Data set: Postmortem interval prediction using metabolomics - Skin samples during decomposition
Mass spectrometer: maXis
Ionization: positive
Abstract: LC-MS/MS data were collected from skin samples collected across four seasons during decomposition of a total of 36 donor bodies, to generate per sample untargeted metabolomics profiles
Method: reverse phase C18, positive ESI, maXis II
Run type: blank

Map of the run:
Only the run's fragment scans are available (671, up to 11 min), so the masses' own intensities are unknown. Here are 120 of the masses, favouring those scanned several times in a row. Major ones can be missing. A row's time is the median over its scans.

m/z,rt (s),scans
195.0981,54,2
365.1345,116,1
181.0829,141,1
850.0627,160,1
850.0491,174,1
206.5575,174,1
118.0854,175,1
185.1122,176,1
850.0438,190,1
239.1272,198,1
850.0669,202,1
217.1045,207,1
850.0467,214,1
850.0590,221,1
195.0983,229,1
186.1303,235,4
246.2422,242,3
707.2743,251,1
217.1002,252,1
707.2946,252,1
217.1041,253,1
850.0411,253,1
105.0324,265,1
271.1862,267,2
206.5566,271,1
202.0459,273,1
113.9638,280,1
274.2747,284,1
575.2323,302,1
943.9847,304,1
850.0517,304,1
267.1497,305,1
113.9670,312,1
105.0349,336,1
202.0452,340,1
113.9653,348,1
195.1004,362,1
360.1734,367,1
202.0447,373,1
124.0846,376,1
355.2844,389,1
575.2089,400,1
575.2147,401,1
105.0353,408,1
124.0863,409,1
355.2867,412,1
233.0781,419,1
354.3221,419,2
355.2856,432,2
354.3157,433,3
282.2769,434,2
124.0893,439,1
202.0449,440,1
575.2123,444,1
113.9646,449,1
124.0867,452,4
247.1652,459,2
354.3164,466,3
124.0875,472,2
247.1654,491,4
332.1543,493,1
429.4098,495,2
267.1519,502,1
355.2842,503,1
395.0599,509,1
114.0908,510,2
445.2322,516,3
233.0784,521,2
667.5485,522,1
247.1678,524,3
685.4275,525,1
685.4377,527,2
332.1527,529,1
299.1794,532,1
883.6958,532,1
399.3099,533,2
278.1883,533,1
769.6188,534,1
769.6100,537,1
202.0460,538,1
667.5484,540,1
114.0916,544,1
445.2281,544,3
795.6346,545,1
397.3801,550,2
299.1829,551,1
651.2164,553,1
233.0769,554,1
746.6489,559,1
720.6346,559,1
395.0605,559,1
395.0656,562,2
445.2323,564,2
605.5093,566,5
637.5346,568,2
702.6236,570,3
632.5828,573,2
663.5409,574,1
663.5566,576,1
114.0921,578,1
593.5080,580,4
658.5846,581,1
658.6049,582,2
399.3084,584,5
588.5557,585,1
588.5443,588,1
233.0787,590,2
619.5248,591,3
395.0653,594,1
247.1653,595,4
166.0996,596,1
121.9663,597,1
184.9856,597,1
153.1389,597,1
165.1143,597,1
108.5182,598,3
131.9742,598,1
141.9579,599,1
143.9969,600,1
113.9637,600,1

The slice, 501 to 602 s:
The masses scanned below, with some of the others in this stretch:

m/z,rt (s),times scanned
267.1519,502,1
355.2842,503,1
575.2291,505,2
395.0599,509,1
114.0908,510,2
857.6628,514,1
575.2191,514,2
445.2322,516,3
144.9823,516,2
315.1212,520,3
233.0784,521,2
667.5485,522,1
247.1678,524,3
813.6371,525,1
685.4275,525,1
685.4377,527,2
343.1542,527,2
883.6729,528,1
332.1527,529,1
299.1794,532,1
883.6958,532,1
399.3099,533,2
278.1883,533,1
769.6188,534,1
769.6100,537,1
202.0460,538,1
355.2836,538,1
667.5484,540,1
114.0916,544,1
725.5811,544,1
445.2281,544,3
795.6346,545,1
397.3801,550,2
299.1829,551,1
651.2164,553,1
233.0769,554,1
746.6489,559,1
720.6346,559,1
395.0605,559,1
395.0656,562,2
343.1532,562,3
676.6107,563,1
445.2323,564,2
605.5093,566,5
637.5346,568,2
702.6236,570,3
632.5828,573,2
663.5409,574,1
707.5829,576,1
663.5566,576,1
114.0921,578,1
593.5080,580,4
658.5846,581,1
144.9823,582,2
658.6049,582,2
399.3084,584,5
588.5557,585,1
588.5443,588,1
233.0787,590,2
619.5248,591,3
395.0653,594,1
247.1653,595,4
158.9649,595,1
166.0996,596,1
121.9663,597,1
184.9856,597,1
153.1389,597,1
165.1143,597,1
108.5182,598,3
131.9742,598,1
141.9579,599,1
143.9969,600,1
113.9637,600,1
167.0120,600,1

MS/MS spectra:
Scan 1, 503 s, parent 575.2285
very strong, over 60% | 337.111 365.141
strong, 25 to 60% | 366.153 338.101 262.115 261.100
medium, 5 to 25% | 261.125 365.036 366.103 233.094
Tentative composition C31H36NaO9+. A better scan would help confirm this. Estimated probability 0.73.
Peaks: m/z 365.141 C22H21O5+ | m/z 337.111 C20H17O5+

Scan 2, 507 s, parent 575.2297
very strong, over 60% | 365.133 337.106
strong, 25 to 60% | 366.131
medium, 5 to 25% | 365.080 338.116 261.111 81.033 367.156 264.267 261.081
Tentative composition C31H36NaO9+. A better scan would help confirm this. Estimated probability 0.69.
Peaks: m/z 367.156 C22H23O5+ | m/z 365.133 C20H22NaO5+

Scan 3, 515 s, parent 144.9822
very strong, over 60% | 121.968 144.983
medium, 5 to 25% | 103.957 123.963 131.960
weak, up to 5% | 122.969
Tentative composition C5H2N2NaS+. A better scan would help confirm this. Much of the strong signal is not assigned to this ion.

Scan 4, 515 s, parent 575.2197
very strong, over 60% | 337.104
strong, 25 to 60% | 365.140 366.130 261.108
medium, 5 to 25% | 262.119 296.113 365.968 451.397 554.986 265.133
Ion C31H36NaO9+, likely [M+Na]+ of C31H36O9; structure open. A better scan would help confirm this. Estimated probability 0.71.
Peaks: m/z 261.108 C13H18NaO4+

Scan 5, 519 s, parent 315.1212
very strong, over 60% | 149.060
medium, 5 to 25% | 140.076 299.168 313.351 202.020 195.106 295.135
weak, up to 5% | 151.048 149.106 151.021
[M+H]+ of C18H18O5; best candidate, uncertain: Diethylene glycol dibenzoate, O=C(OCCOCCOC(=O)c1ccccc1)c1ccccc1. A better scan would help confirm this. Estimated probability 0.55.
Peaks: m/z 149.060 C9H9O2+
Structure candidates for C18H18O5 [M+H]+, most likely first: Diethylene glycol dibenzoate, O=C(OCCOCCOC(=O)c1ccccc1)c1ccccc1: 0.55 | other: 0.45

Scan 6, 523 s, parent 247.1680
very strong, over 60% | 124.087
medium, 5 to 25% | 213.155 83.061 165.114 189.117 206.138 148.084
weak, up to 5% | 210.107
Tentative composition C12H19N6+. Estimated probability 0.70.
Peaks: m/z 206.138 C10H16N5+ loss of C2H3N | m/z 165.114 C8H13N4+ loss of C4H6N2 | m/z 124.087 C6H10N3+ | m/z 83.061 C4H7N2+

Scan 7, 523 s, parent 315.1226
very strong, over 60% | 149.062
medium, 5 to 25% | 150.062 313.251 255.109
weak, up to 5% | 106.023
The ion is C18H19O5+. A better scan would help confirm this. Much of the strong signal is not assigned to this ion.

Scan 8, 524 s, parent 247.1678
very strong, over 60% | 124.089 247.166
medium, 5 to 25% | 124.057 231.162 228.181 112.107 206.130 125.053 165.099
Tentative composition C12H19N6+. A better scan would help confirm this. Estimated probability 0.87.
Peaks: m/z 247.166 precursor | m/z 124.089 C6H10N3+

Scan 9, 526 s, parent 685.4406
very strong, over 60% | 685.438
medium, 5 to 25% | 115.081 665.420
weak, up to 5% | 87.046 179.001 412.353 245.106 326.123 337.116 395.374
Tentative composition C42H63NaO4P+. Another ion of the same compound would help confirm this.

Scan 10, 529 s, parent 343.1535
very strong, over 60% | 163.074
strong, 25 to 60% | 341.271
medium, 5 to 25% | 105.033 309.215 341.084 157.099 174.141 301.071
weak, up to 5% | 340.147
Likely Di(propylene glycol) dibenzoate, CC(COCC(C)OC(=O)c1ccccc1)OC(=O)c1ccccc1 (C20H22O5, [M+H]+). Estimated probability 0.82.
Peaks: m/z 163.074 C10H11O2+ (*CC(C)OC(=O)c1ccccc1) | m/z 105.033 C7H5O+ benzoyl
Structure candidates for C20H22O5 [M+H]+, most likely first: Di(propylene glycol) dibenzoate, CC(COCC(C)OC(=O)c1ccccc1)OC(=O)c1ccccc1: 0.82 | other: 0.18

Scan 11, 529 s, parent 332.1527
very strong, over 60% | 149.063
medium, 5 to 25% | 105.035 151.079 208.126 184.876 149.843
Formula candidates: C15H26NO5S+ 0.21.

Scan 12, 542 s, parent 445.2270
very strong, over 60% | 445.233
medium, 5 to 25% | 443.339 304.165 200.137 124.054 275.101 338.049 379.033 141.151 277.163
Tentative composition C20H39NaO7P+. A better scan would help confirm this.

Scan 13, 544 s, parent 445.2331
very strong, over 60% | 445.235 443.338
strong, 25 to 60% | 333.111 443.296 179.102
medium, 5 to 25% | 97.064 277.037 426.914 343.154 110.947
Tentative composition C20H39NaO7P+. A better scan would help confirm this. Much of the strong signal is not assigned to this ion.

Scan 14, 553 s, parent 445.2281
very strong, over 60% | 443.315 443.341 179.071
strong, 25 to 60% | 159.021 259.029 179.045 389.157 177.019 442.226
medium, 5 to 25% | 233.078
Tentative composition C20H39NaO7P+. A better scan would help confirm this.

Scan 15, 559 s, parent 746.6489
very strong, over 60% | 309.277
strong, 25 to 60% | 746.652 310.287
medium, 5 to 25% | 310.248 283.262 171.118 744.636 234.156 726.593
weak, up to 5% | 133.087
Formula candidates: C43H88NO8+ 0.49.

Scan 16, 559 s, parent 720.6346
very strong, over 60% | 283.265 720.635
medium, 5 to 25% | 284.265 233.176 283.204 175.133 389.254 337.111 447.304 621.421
Not annotated.

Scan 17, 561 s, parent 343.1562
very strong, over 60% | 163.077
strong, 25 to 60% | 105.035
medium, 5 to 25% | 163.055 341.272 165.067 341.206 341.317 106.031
The ion is C20H23O5+. A better scan would help confirm this. Much of the strong signal is not assigned to this ion.

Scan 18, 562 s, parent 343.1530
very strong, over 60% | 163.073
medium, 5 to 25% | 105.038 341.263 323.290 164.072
Tentative composition C20H23O5+. A better scan would help confirm this. Much of the strong signal is not assigned to this ion.

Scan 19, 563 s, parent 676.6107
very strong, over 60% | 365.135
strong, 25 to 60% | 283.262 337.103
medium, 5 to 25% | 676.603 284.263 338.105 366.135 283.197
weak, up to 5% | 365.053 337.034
Tentative composition C39H82NO7+.

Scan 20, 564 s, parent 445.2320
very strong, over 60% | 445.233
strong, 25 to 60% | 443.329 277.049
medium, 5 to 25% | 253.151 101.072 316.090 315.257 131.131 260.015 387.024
Tentative composition C20H39NaO7P+. A better scan would help confirm this. Much of the strong signal is not assigned to this ion.

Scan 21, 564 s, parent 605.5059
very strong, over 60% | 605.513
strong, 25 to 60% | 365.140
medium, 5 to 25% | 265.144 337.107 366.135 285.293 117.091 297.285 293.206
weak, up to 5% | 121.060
Tentative composition C36H70NaO5+. Another ion of the same compound would help confirm this.

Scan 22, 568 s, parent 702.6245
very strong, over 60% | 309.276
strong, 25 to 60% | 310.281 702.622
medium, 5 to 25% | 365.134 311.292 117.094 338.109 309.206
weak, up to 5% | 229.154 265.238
Tentative composition C41H84NO7+. Estimated probability 0.55.
Peaks: m/z 702.622 precursor | m/z 311.292 C20H39O2+ | m/z 309.276 C20H37O2+ | m/z 309.206 C18H29O4+

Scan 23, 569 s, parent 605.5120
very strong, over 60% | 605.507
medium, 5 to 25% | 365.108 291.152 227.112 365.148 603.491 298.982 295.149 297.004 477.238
Tentative composition C36H70NaO5+. Another ion of the same compound would help confirm this. Much of the strong signal is not assigned to this ion.

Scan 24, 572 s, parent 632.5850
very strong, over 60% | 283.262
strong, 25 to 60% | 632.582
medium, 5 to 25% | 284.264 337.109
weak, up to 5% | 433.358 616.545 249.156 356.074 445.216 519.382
Ion C37H78NO6+, likely [M+NH4]+ of C37H74O6; structure open. Estimated probability 0.72.
Peaks: m/z 632.582 precursor | m/z 283.262 C18H35O2+

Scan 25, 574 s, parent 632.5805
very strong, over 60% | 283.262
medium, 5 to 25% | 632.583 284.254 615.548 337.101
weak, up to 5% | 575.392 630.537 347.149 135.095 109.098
Ion C37H78NO6+, likely [M+NH4]+ of C37H74O6; structure open. A better scan would help confirm this. Estimated probability 0.73.
Peaks: m/z 632.583 precursor | m/z 283.262 C18H35O2+
Structure candidates for C37H74O6 [M+NH4]+, most likely first: CCCCCCCCCCCCCCCC(=O)OCCOCCOCCOCCOCCCCCCCCCCCCC: 0.25 | CCCCCCCCCCCCCCCCCCCCCCCCCCCCC(=O)OCCOCCOCCOCCO (in silico): 0.05 | other: 0.70

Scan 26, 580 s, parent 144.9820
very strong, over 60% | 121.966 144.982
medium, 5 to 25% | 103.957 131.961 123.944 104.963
Reads as iron adduct ion (FeC3H7NO2+). Estimated probability 0.95.

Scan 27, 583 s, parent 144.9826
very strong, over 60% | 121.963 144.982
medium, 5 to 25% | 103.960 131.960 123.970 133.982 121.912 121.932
Tentative composition C5H2N2NaS+. A better scan would help confirm this. Much of the strong signal is not assigned to this ion.

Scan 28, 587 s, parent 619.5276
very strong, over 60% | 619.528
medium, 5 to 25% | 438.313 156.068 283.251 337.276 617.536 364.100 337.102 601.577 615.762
Tentative composition C39H71O5+. A better scan would help confirm this.

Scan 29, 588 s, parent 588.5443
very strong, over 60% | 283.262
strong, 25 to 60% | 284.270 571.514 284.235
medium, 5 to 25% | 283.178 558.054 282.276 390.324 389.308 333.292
Formula candidates: C37H70N3O2+ 0.62. Under C37H70N3O2+: assigned product ions: 571.514 C37H67N2O2+, 333.292 C21H37N2O+, 284.270 C16H34N3O+, 283.262 C18H35O2+, 282.276 C18H36NO+.

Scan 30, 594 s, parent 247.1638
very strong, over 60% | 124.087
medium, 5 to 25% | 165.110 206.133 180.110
Tentative composition C12H19N6+. A better scan would help confirm this. Estimated probability 0.87.
Peaks: m/z 124.087 C6H10N3+

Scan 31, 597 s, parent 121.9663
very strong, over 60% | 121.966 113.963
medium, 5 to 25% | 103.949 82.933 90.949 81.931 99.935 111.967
Reads as inorganic or metal-containing ion. A better scan would help confirm this. Estimated probability 0.77.

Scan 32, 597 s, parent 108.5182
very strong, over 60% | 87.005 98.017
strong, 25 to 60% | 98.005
Reads as inorganic or metal-containing ion. A better scan would help confirm this. Estimated probability 0.77.

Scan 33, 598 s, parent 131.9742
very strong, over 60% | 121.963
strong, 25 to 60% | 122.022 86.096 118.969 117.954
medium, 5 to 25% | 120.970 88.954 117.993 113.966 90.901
Reads as inorganic or metal-containing ion. A better scan would help confirm this. Estimated probability 0.74.

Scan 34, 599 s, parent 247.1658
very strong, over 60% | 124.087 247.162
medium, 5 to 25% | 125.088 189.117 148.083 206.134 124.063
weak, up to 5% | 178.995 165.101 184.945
The ion at 124.087 would be the monomer if this is a proton-bound dimer. Formula candidates: C16H23O2+ 0.12. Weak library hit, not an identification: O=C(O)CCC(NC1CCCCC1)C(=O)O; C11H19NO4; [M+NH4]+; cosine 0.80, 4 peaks.

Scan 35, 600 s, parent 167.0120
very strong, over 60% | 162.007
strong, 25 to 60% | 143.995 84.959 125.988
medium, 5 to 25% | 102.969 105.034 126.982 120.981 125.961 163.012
Reads as calcium adduct ion (CaC5H7N2O2+). Estimated probability 0.86.

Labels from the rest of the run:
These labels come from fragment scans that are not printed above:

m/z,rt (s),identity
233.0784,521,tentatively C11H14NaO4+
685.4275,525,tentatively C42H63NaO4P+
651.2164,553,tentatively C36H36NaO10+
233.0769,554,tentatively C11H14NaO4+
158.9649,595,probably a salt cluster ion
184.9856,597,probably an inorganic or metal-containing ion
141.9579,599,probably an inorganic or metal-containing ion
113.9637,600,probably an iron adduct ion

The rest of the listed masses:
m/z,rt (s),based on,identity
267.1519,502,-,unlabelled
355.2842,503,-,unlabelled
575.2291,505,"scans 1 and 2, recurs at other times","tentatively C31H36NaO9+ (perhaps background, or a peak's tail)"
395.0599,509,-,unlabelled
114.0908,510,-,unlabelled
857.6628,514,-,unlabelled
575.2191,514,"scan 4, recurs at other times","probably C31H36O9 [M+Na]+ (perhaps background, or a peak's tail)"
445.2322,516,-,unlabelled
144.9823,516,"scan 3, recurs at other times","tentatively C5H2N2NaS+ (the spectrum may be mixed) (perhaps background, or a peak's tail)"
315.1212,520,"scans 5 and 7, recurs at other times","tentatively Diethylene glycol dibenzoate, C18H18O5 [M+H]+, usually a lab contaminant (perhaps background, or a peak's tail)"
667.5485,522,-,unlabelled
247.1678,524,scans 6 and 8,tentatively C12H19N6+
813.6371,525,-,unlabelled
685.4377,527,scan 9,tentatively C42H63NaO4P+
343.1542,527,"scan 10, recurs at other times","likely Di(propylene glycol) dibenzoate, C20H22O5 [M+H]+, usually a lab contaminant (perhaps background, or a peak's tail)"
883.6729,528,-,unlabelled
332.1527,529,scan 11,unlabelled
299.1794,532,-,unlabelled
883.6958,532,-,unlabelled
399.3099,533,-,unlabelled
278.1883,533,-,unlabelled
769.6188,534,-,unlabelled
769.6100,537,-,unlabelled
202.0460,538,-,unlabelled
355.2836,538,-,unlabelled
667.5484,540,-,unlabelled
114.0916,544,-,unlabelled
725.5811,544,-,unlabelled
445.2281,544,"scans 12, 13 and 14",tentatively C20H39NaO7P+
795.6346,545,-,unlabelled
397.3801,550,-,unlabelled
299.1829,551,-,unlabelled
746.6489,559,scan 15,unlabelled
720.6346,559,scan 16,unlabelled
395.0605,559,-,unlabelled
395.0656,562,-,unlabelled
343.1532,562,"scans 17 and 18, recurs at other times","probably C20H23O5+ (the spectrum may be mixed) (perhaps background, or a peak's tail)"
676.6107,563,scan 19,tentatively C39H82NO7+
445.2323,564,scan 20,tentatively C20H39NaO7P+ (the spectrum may be mixed)
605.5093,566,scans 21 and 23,tentatively C36H70NaO5+
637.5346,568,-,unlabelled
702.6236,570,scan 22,tentatively C41H84NO7+
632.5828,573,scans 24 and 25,probably C37H74O6 [M+NH4]+
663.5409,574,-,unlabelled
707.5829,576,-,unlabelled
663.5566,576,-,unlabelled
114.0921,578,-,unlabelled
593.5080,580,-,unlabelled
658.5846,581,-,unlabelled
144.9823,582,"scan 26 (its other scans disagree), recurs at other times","probably an iron adduct ion (perhaps background, or a peak's tail)"
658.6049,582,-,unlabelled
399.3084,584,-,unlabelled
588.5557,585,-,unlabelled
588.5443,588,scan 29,unlabelled
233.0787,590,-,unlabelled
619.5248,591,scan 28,tentatively C39H71O5+
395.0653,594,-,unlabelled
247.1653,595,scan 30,tentatively C12H19N6+
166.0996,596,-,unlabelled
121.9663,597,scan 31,probably an inorganic or metal-containing ion
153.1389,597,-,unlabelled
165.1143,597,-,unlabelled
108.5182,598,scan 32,probably an inorganic or metal-containing ion
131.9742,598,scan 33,probably an inorganic or metal-containing ion
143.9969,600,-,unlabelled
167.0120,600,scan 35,probably a calcium adduct ion